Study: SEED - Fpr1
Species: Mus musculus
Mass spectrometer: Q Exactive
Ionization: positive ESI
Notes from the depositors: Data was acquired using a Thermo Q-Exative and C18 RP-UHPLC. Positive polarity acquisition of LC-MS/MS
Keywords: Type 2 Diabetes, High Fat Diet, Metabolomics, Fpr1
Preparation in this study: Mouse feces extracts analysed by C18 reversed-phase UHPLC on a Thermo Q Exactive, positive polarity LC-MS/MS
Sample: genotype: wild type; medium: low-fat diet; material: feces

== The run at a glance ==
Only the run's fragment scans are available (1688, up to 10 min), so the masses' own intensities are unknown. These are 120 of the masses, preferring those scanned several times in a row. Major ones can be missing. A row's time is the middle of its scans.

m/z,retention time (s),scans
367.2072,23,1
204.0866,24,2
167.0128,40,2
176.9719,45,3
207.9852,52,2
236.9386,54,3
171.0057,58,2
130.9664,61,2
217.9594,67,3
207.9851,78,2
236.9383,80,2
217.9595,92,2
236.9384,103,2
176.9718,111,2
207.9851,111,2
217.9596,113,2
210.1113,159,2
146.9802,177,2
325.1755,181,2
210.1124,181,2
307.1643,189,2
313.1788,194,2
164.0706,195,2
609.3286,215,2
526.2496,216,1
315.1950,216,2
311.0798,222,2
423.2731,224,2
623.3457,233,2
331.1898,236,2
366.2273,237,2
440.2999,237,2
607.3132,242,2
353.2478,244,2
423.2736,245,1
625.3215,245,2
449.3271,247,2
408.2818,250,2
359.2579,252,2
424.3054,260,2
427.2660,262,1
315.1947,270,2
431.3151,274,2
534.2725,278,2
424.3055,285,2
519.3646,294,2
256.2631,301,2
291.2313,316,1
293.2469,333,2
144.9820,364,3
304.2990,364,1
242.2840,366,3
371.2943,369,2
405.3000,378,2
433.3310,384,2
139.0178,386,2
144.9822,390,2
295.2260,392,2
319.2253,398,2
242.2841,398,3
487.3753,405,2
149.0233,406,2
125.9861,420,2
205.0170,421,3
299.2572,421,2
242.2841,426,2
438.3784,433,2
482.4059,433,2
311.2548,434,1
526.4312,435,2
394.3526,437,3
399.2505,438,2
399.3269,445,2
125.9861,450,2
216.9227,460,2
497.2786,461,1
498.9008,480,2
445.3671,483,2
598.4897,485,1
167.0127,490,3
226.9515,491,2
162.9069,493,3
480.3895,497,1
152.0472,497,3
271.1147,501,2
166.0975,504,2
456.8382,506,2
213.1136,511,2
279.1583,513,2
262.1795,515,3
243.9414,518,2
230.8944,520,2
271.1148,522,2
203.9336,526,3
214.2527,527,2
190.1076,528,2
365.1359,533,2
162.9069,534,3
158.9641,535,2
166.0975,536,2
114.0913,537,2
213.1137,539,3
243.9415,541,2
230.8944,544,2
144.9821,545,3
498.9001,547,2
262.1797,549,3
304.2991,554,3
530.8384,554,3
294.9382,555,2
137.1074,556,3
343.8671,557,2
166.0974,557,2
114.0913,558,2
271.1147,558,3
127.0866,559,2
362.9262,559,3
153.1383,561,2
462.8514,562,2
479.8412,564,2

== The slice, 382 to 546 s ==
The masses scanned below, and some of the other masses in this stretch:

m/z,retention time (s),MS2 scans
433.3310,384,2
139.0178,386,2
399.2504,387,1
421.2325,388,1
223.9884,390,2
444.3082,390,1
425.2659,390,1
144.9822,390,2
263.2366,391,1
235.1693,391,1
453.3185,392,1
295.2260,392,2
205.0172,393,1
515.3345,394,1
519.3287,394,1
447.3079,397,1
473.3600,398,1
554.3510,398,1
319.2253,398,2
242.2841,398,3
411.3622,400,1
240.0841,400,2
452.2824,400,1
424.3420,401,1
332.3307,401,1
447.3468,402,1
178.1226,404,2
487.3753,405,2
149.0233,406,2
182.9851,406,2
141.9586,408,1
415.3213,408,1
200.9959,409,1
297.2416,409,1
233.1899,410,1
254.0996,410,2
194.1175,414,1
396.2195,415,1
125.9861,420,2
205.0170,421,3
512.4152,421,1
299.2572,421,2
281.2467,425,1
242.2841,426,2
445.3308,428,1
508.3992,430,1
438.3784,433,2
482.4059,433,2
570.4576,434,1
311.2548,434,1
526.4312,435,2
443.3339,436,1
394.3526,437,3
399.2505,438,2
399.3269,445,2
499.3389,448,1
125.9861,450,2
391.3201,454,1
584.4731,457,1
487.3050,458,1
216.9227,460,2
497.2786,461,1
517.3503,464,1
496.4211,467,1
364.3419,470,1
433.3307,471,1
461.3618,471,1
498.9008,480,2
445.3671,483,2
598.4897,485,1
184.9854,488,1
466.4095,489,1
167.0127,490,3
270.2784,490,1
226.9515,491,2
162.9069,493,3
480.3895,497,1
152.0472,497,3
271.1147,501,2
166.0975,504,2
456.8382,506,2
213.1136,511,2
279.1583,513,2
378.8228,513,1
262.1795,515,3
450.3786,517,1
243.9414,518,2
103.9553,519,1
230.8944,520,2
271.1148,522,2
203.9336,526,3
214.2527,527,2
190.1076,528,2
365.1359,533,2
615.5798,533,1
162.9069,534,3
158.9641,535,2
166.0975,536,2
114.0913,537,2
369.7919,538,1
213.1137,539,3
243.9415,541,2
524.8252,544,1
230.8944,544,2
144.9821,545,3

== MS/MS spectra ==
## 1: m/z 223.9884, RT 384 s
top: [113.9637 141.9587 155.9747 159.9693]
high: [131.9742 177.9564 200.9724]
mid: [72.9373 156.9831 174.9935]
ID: Reads as inorganic or metal-containing ion.

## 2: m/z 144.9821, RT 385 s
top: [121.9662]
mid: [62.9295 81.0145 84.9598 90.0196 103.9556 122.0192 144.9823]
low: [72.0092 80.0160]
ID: Reads as inorganic or metal-containing ion. A better scan would help confirm this.

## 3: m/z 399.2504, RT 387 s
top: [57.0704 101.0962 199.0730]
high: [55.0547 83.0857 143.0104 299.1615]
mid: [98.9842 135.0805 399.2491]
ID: Tri(butoxyethyl)phosphate, CCCCOCCOP(=O)(OCCOCCCC)OCCOCCCC; C18H39O7P, [M+H]+. No standard was run. Likely class: Organic phosphoric acids and derivatives.
Assigned peaks: 55.0547 = C4H7+; 57.0704 = C4H9+ (*CCCC); 83.0857 = C6H11+; 98.9842 = H4O4P+; 101.0962 = C6H13O+ (*CCOCCCC); 135.0805 = C9H11O+; 143.0104 = C2H8O5P+; 199.0730 = C6H16O5P+; 299.1615 = C12H28O6P+ (*OP(=O)(OCCOCCCC)OCCOCCCC); 399.2491 = C18H40O7P+ (precursor)
Structure candidates for C18H39O7P [M+H]+, most likely first: Tri(butoxyethyl)phosphate, CCCCOCCOP(=O)(OCCOCCCC)OCCOCCCC 0.97; other 0.03

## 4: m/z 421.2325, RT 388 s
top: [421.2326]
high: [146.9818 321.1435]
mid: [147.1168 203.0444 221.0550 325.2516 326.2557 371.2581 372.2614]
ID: Comes out with scan 3, and the two masses fit one molecule, C18H39O7P, as [M+H]+ there and [M+Na]+ here. Likely Tri(butoxyethyl)phosphate, CCCCOCCOP(=O)(OCCOCCCC)OCCOCCCC or a close isomer (C18H39O7P, [M+Na]+). Likely class: Organic phosphoric acids and derivatives.
Assigned peaks: 146.9818 = C2H5NaO4P+; 147.1168 = C11H15+; 203.0444 = C6H13NaO4P+; 221.0550 = C6H15NaO5P+; 321.1435 = C12H27NaO6P+; 325.2516 = C16H38O4P+; 421.2326 = C18H39NaO7P+ (precursor)
Structure candidates for C18H39O7P [M+Na]+, most likely first: Tri(butoxyethyl)phosphate, CCCCOCCOP(=O)(OCCOCCCC)OCCOCCCC 0.46; tris[2-(2-methylpropoxy)ethyl] phosphate, CC(C)COCCOP(=O)(OCCOCC(C)C)OCCOCC(C)C 0.21; tris[2-[(2-methylpropan-2-yl)oxy]ethyl] phosphate, CC(C)(C)OCCOP(=O)(OCCOC(C)(C)C)OCCOC(C)(C)C 0.04; other 0.29

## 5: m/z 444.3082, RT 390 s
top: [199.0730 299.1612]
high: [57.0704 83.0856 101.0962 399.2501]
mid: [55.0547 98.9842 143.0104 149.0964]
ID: Likely formula C20H43O7P ([M+NH4]+, ion C20H47NO7P+). Likely class: Organic phosphoric acids and derivatives.
Assigned peaks: 55.0547 = C4H7+; 57.0704 = C4H9+; 83.0856 = C6H11+; 98.9842 = H4O4P+; 101.0962 = C6H13O+; 143.0104 = C2H8O5P+; 149.0964 = C10H13O+; 199.0730 = C6H16O5P+; 299.1612 = C12H28O6P+; 399.2501 = C18H40O7P+

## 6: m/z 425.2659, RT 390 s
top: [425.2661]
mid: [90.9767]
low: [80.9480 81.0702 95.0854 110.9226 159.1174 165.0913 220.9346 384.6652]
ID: Composition C25H38NaO4+; not identified further. A better scan would help confirm this.

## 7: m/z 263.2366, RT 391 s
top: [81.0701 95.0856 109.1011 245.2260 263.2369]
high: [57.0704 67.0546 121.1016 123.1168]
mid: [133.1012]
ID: Composition C18H31O+; not identified further. Likely class: Fatty Acyls.
Assigned peaks: 57.0704 = C4H9+; 67.0546 = C5H7+; 81.0701 = C6H9+; 95.0856 = C7H11+; 109.1011 = C8H13+; 121.1016 = C9H13+; 123.1168 = C9H15+; 133.1012 = C10H13+; 245.2260 = C18H29+; 263.2369 = C18H31O+ (precursor)

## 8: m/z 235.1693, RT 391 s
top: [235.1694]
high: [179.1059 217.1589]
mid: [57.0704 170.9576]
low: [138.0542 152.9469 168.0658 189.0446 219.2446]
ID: Likely formula C15H22O2 ([M+H]+, ion C15H23O2+). A better scan would help confirm this.
Assigned peaks: 57.0704 = C4H9+; 179.1059 = C11H15O2+; 217.1589 = C15H21O+; 235.1694 = C15H23O2+ (precursor)
Structure candidates for C15H22O2 [M+H]+, most likely first: CC(C)C1=CC(C)(C)CC2=C1C(=O)CC2(C)O 0.06; 3,5-Ditert-butyl-4-hydroxybenzaldehyde, CC(C)(C)c1cc(C=O)cc(C(C)(C)C)c1O 0.05; 1-(3-tert-butyl-2-hydroxy-5,6-dimethylphenyl)propan-1-one, CCC(=O)c1c(C)c(C)cc(C(C)(C)C)c1O 0.03; other 0.86

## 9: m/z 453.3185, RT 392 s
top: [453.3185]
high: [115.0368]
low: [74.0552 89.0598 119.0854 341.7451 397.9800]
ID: Likely formula C24H46O6 ([M+Na]+, ion C24H46NaO6+).
Assigned peaks: 115.0368 = C3H8NaO3+; 119.0854 = C9H11+; 453.3185 = C24H46NaO6+ (precursor)
Structure candidates for C24H46O6 [M+Na]+, most likely first: Sorbitan stearate, CCCCCCCCCCCCCCCCCC(=O)OCC(O)C1OCC(O)C1O 0.25; other 0.75

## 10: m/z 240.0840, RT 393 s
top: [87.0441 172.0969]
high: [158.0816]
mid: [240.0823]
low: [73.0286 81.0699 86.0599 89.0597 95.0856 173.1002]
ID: Tentative composition C9H15NNaO5+. Another ion of the same compound would help confirm this.
Assigned peaks: 87.0441 = C4H7O2+; 158.0816 = C7H12NO3+; 172.0969 = C8H14NO3+; 240.0823 = C9H15NNaO5+ (precursor)

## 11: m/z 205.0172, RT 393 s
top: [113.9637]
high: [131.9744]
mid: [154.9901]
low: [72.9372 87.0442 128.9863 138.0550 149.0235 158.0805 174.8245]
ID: Reads as inorganic or metal-containing ion.

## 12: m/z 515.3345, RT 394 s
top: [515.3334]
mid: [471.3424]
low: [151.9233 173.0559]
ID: Tentative composition C29H48NaO6+. Another ion of the same compound would help confirm this.
Assigned peaks: 471.3424 = C28H48NaO4+; 515.3334 = C29H48NaO6+ (precursor)

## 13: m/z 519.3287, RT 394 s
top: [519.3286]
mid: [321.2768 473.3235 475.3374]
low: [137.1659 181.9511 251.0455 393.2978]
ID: Tentative composition C28H48NaO7+.
Assigned peaks: 321.2768 = C19H38NaO2+; 393.2978 = C22H42NaO4+; 473.3235 = C27H46NaO5+; 475.3374 = C27H48NaO5+; 519.3286 = C28H48NaO7+ (precursor)

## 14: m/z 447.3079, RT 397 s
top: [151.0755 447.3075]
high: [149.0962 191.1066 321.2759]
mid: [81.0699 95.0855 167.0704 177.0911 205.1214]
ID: By mass alone: 149.0962 C10H13O+, 95.0855 C7H11+, 81.0699 C6H9+. Ranked ion formulas (unconfirmed): C25H44NaO5+ 0.16.

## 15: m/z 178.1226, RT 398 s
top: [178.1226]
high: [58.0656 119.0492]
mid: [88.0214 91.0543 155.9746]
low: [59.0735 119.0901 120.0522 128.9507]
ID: Composition C11H16NO+; not identified further.
Assigned peaks: 58.0656 = C3H8N+; 91.0543 = C7H7+; 119.0492 = C8H7O+; 178.1226 = C11H16NO+ (precursor)
Structure candidates for C11H16NO [M]+, most likely first: (3-formylphenyl)methyl-trimethylazanium, C[N+](C)(C)Cc1cccc(C=O)c1 0.34; (2-formylphenyl)methyl-trimethylazanium, C[N+](C)(C)Cc1ccccc1C=O 0.27; trimethyl(phenacyl)azanium, C[N+](C)(C)CC(=O)c1ccccc1 0.16; (4-formylphenyl)methyl-trimethylazanium, C[N+](C)(C)Cc1ccc(C=O)cc1 0.04; other 0.19

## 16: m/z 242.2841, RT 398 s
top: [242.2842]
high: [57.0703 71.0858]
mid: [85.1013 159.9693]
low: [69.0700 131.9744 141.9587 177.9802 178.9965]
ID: Composition C16H36N+; not identified further. Likely class: Organonitrogen compounds.
Assigned peaks: 57.0703 = C4H9+; 71.0858 = C5H11+; 85.1013 = C6H13+; 242.2842 = C16H36N+ (precursor)

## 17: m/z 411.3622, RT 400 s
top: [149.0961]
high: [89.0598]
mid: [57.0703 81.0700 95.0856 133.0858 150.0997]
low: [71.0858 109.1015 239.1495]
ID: Tentative composition C29H47O+. A better scan would help confirm this.
Assigned peaks: 57.0703 = C4H9+; 71.0858 = C5H11+; 81.0700 = C6H9+; 95.0856 = C7H11+; 149.0961 = C10H13O+

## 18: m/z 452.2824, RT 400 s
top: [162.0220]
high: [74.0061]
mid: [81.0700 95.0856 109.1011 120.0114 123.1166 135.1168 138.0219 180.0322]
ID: Tentatively CC(=O)NC(CS(=O)CC=C(C)CCC=C(C)CCC=C(C)CCC=C(C)C)C(=O)O (C25H41NO4S, [M+H]+).
Assigned peaks: 74.0061 = C2H4NS+; 81.0700 = C6H9+; 95.0856 = C7H11+; 109.1011 = C8H13+; 120.0114 = C3H6NO2S+; 123.1166 = C9H15+; 135.1168 = C10H15+; 138.0219 = C3H8NO3S+; 162.0220 = C5H8NO3S+; 180.0322 = C5H10NO4S+
Structure candidates for C25H41NO4S [M+H]+, most likely first: CC(=O)NC(CS(=O)CC=C(C)CCC=C(C)CCC=C(C)CCC=C(C)C)C(=O)O 0.53; other 0.47

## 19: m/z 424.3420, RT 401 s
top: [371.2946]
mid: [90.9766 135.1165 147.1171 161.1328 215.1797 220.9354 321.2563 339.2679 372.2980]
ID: Likely Methyl Deoxycholate, COC(=O)CCC(C)C1CCC2C3CCC4CC(O)CCC4(C)C3CC(O)C12C or a close isomer (C25H42O4, [M+NH4]+). Likely class: Steroids and steroid derivatives.
Assigned peaks: 135.1165 = C10H15+; 147.1171 = C11H15+; 161.1328 = C12H17+; 215.1797 = C16H23+; 321.2563 = C24H33+; 339.2679 = C24H35O+; 371.2946 = C25H39O2+
Structure candidates for C25H42O4 [M+NH4]+, most likely first: Methyl Deoxycholate, COC(=O)CCC(C)C1CCC2C3CCC4CC(O)CCC4(C)C3CC(O)C12C 0.38; COC(=O)CCC(C)C1CCC2C3C(O)CC4CC(O)CCC4(C)C3CCC12C 0.08; COC(=O)CCC(C)C1CCC2C3CC(O)C4CC(O)CCC4(C)C3CCC12C 0.04; COC(=O)CCC(C)C1CCC2C3CCC4CC(O)CCC4(C)C3C(O)CC12C 0.03; other 0.47

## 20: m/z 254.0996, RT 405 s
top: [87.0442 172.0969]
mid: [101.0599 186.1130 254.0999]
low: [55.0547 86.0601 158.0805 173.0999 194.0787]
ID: Tentatively 2-[acetyl(2-acetyloxyethyl)amino]ethyl acetate, CC(=O)OCCN(CCOC(C)=O)C(C)=O (C10H17NO5, [M+Na]+). Likely class: Carboxylic acids and derivatives.
Assigned peaks: 87.0442 = C4H7O2+; 101.0599 = C5H9O2+; 172.0969 = C8H14NO3+; 186.1130 = C9H16NO3+; 194.0787 = C8H13NNaO3+; 254.0999 = C10H17NNaO5+ (precursor)
Structure candidates for C10H17NO5 [M+Na]+, most likely first: 2-[acetyl(2-acetyloxyethyl)amino]ethyl acetate, CC(=O)OCCN(CCOC(C)=O)C(C)=O 0.65; other 0.35

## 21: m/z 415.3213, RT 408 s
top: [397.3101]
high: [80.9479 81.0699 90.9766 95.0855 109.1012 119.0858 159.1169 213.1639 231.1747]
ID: Tentatively trihydroxycholestanoic acid, CC(CCCC(C)C1CCC2C3C(O)CC4CC(O)CCC4(C)C3CC(O)C12C)C(=O)O or a related isomer (C27H46O5, [M+H-2H2O]+). Likely class: Steroids and steroid derivatives.
Assigned peaks: 81.0699 = C6H9+; 95.0855 = C7H11+; 109.1012 = C8H13+; 119.0858 = C9H11+; 159.1169 = C12H15+; 213.1639 = C16H21+; 231.1747 = C16H23O+; 397.3101 = C27H41O2+
Structure candidates for C27H46O5 [M+H-2H2O]+, most likely first: trihydroxycholestanoic acid, CC(CCCC(C)C1CCC2C3C(O)CC4CC(O)CCC4(C)C3CC(O)C12C)C(=O)O 0.08; CCC1C(O)C2C(CC(O)C3(C)C(C(C)CC(C)C(=O)O)CCC23)C2(C)CCC(O)CC12 0.03; other 0.89

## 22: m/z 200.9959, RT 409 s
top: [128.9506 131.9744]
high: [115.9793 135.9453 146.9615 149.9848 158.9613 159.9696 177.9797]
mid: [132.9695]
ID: Reads as inorganic or metal-containing ion.

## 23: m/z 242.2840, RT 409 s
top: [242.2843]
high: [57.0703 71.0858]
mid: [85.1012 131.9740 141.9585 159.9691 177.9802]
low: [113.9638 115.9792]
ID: Composition C16H36N+; not identified further. Likely class: Organonitrogen compounds.
Assigned peaks: 57.0703 = C4H9+; 71.0858 = C5H11+; 85.1012 = C6H13+; 242.2843 = C16H36N+ (precursor)

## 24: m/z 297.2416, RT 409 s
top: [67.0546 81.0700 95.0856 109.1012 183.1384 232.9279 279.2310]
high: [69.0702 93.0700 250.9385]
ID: Composition C18H33O3+; not identified further.
Assigned peaks: 67.0546 = C5H7+; 69.0702 = C5H9+; 81.0700 = C6H9+; 93.0700 = C7H9+; 95.0856 = C7H11+; 109.1012 = C8H13+; 183.1384 = C11H19O2+; 279.2310 = C18H31O2+

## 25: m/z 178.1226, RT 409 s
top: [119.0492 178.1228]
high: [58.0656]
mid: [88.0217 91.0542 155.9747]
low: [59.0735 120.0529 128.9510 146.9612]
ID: Composition C11H16NO+; not identified further. Likely class: Benzene and substituted derivatives.
Assigned peaks: 58.0656 = C3H8N+; 91.0542 = C7H7+; 119.0492 = C8H7O+; 178.1228 = C11H16NO+ (precursor)
Structure candidates for C11H16NO [M]+, most likely first: (3-formylphenyl)methyl-trimethylazanium, C[N+](C)(C)Cc1cccc(C=O)c1 0.34; (2-formylphenyl)methyl-trimethylazanium, C[N+](C)(C)Cc1ccccc1C=O 0.27; trimethyl(phenacyl)azanium, C[N+](C)(C)CC(=O)c1ccccc1 0.16; (4-formylphenyl)methyl-trimethylazanium, C[N+](C)(C)Cc1ccc(C=O)cc1 0.04; other 0.19

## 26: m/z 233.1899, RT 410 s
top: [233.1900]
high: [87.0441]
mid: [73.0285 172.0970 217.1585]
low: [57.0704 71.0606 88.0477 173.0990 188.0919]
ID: Composition C16H25O+; not identified further. A better scan would help confirm this.

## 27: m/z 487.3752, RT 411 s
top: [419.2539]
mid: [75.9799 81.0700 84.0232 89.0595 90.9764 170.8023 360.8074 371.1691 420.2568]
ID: By mass alone: 89.0595 C4H9O2+, 81.0700 C6H9+.

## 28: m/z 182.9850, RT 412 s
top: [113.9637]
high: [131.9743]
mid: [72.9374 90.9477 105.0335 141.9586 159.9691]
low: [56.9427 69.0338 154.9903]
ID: Reads as inorganic or metal-containing ion.

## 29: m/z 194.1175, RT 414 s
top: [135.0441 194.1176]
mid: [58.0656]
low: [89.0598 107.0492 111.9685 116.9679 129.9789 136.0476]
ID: Tentatively (4-carboxyphenyl)methyl-trimethylazanium, C[N+](C)(C)Cc1ccc(C(=O)O)cc1 (C11H16NO2, [M]+).
Assigned peaks: 58.0656 = C3H8N+; 107.0492 = C7H7O+; 135.0441 = C8H7O2+; 194.1176 = C11H16NO2+ (precursor)
Structure candidates for C11H16NO2 [M]+, most likely first: (4-carboxyphenyl)methyl-trimethylazanium, C[N+](C)(C)Cc1ccc(C(=O)O)cc1 0.58; (3-carboxyphenyl)methyl-trimethylazanium, C[N+](C)(C)Cc1cccc(C(=O)O)c1 0.06; other 0.36

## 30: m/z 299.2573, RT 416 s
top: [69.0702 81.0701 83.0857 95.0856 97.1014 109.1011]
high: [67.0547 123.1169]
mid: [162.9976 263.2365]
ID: Composition C18H35O3+; not identified further.
Assigned peaks: 67.0547 = C5H7+; 69.0702 = C5H9+; 81.0701 = C6H9+; 83.0857 = C6H11+; 95.0856 = C7H11+; 97.1014 = C7H13+; 109.1011 = C8H13+; 123.1169 = C9H15+; 263.2365 = C18H31O+

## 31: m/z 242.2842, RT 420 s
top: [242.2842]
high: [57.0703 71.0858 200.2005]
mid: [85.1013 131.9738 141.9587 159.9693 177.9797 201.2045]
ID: Composition C16H36N+; not identified further. Likely class: Organonitrogen compounds.
Assigned peaks: 57.0703 = C4H9+; 71.0858 = C5H11+; 85.1013 = C6H13+; 242.2842 = C16H36N+ (precursor)

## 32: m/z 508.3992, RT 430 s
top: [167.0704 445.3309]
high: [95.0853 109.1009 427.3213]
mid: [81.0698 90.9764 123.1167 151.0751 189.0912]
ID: Ranked ion formulas (unconfirmed): C30H54NO5+ 0.79. If C30H54NO5+: assigned product ions: 445.3309 C28H45O4+, 427.3213 C28H43O3+, 189.0912 C12H13O2+, 167.0704 C9H11O3+, 151.0751 C9H11O2+, 123.1167 C9H15+, 109.1009 C8H13+, 95.0853 C7H11+, 81.0698 C6H9+.

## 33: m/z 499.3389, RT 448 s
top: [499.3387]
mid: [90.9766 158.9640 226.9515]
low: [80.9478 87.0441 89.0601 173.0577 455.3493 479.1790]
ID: Tentative composition C29H48NaO5+. Another ion of the same compound would help confirm this.

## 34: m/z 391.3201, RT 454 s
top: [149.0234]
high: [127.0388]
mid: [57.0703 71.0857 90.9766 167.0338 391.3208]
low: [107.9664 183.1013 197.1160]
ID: Likely formula C25H42O3 ([M+H]+, ion C25H43O3+).

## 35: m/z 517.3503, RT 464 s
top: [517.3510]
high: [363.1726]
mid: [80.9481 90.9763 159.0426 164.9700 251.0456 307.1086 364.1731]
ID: Tentative composition C26H54KO7+. Another ion of the same compound would help confirm this.

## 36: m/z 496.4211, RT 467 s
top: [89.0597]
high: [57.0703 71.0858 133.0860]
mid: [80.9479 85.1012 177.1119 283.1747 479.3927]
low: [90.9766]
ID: Tentatively 3,6,9,12,15,18-Hexaoxadotriacontan-1-ol, CCCCCCCCCCCCCCOCCOCCOCCOCCOCCOCCO or a related isomer (C26H54O7, [M+NH4]+). Likely class: Organooxygen compounds.
Assigned peaks: 57.0703 = C4H9+; 71.0858 = C5H11+; 85.1012 = C6H13+; 283.1747 = C12H27O7+; 479.3927 = C26H55O7+

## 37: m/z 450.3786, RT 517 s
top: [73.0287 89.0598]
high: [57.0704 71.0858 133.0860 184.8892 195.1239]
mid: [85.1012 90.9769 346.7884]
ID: By mass alone: 133.0860 C6H13O3+, 89.0598 C4H9O2+, 85.1012 C6H13+, 73.0287 C3H5O2+, 71.0858 C5H11+, 57.0704 C4H9+. Often a marker: 133.0860 (polyethylene glycol unit), 89.0598 (polyethylene glycol unit); isomers are possible.

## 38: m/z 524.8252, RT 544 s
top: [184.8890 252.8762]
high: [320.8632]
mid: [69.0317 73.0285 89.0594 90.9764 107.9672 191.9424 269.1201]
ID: By mass alone: 89.0594 C4H9O2+, 73.0285 C3H5O2+.

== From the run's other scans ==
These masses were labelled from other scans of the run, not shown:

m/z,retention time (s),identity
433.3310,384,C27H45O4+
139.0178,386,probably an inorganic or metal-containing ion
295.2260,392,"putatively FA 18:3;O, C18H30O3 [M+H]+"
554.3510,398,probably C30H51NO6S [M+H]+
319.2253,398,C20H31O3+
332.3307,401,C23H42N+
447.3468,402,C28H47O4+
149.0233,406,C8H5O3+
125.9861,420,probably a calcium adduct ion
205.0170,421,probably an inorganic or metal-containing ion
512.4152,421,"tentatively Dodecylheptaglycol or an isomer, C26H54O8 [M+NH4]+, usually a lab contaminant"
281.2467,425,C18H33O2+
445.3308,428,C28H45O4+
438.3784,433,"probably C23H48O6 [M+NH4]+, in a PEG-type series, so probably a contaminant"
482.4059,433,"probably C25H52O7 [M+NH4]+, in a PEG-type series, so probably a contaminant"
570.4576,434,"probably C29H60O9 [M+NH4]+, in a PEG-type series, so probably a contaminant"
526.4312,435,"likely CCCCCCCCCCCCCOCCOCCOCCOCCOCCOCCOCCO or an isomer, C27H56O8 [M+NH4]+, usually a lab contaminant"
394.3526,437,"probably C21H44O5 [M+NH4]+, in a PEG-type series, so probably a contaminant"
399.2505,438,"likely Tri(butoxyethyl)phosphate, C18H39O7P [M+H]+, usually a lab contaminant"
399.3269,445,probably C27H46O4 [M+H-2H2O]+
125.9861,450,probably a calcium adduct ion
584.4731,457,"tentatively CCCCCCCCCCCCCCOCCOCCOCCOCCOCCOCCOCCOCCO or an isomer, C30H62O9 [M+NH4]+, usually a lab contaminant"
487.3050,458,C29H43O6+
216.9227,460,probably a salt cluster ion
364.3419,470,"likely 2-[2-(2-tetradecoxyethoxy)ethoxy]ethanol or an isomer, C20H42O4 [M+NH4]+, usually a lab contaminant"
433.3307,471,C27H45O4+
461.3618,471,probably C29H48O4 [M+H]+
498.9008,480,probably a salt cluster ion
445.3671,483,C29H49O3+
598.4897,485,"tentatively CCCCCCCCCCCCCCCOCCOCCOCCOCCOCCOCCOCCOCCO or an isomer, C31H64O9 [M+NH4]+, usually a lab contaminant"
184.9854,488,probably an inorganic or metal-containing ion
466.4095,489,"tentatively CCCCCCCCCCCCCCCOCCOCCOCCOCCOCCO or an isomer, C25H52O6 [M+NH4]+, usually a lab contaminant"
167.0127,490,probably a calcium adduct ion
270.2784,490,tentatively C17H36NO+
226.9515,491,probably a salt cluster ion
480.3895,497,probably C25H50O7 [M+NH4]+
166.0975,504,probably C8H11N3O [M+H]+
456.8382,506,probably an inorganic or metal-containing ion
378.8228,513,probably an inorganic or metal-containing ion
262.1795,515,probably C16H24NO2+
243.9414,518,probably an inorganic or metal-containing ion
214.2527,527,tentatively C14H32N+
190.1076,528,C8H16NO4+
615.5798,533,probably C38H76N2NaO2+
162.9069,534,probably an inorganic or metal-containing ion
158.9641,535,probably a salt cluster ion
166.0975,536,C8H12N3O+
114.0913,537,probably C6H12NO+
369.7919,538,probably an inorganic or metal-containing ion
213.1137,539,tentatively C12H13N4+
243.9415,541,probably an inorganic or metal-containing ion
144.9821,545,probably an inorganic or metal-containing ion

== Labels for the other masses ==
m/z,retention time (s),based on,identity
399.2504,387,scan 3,"Tri(butoxyethyl)phosphate, C18H39O7P [M+H]+, usually a lab contaminant"
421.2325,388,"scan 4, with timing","probably [M+Na]+ of the molecule that gives 399.2504 (Tri(butoxyethyl)phosphate), usually a lab contaminant"
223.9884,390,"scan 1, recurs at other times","probably an inorganic or metal-containing ion (perhaps background, or a peak's tail)"
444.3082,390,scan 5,probably C20H43O7P [M+NH4]+
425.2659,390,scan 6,probably C25H38NaO4+
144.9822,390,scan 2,probably an inorganic or metal-containing ion
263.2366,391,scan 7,C18H31O+
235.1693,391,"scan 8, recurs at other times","probably C15H22O2 [M+H]+ (perhaps background, or a peak's tail)"
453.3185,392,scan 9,probably C24H46O6 [M+Na]+
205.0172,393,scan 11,probably an inorganic or metal-containing ion
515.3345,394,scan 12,tentatively C29H48NaO6+
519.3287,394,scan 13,tentatively C28H48NaO7+
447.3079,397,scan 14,not assigned
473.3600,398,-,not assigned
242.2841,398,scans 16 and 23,C16H36N+
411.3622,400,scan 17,tentatively C29H47O+
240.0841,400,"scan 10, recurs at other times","tentatively C9H15NNaO5+ (perhaps background, or a peak's tail)"
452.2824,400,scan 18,"tentatively CC(=O)NC(CS(=O)CC=C(C)CCC=C(C)CCC=C(C)CCC=C(C)C)C(=O)O, C25H41NO4S [M+H]+"
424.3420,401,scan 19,"likely Methyl Deoxycholate or an isomer, C25H42O4 [M+NH4]+"
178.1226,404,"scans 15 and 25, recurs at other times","C11H16NO+ (perhaps background, or a peak's tail)"
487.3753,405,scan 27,not assigned
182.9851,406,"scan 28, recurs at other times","probably an inorganic or metal-containing ion (perhaps background, or a peak's tail)"
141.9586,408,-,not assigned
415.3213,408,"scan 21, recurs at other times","tentatively trihydroxycholestanoic acid or an isomer, C27H46O5 [M+H-2H2O]+ (perhaps background, or a peak's tail)"
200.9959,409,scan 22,probably an inorganic or metal-containing ion
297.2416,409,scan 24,C18H33O3+
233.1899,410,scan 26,probably C16H25O+
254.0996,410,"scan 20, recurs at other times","tentatively 2-[acetyl(2-acetyloxyethyl)amino]ethyl acetate, C10H17NO5 [M+Na]+, usually a lab contaminant (perhaps background, or a peak's tail)"
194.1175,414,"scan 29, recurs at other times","tentatively (4-carboxyphenyl)methyl-trimethylazanium, C11H16NO2 [M]+, usually a lab contaminant (perhaps background, or a peak's tail)"
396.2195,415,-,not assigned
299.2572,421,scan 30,C18H35O3+
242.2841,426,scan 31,C16H36N+
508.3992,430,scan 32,not assigned
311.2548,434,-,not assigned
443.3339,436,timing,"probably [M+Na]+ of the molecule that gives 438.3784 (C23H48O6), in a PEG-type series, so probably a contaminant"
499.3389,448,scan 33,tentatively C29H48NaO5+
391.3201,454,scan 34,probably C25H42O3 [M+H]+
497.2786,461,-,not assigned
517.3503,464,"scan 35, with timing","probably [M+K]+ of the molecule that gives 496.4211 (tentatively 3,6,9,12,15,18-Hexaoxadotriacontan-1-ol or an isomer), usually a lab contaminant"
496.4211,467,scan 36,"tentatively 3,6,9,12,15,18-Hexaoxadotriacontan-1-ol or an isomer, C26H54O7 [M+NH4]+, usually a lab contaminant"
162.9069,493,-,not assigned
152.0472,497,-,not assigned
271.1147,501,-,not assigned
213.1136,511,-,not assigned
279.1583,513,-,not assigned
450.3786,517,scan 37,not assigned
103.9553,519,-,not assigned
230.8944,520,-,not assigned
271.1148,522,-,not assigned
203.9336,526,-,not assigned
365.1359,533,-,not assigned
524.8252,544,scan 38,not assigned
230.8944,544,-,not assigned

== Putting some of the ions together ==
- At 387 s, 2 masses probably come from one molecule, Tri(butoxyethyl)phosphate (C18H39O7P), usually a lab contaminant: 399.2504 [M+H]+ and 421.2325 [M+Na]+.
- At 433 s, 2 masses probably come from one molecule, C23H48O6, in a PEG-type series, so probably a contaminant: 438.3784 [M+NH4]+ and 443.3339 [M+Na]+.
- At 467 s, 2 masses probably come from one molecule, tentatively 3,6,9,12,15,18-Hexaoxadotriacontan-1-ol or an isomer (C26H54O7), usually a lab contaminant: 496.4211 [M+NH4]+ and 517.3503 [M+K]+.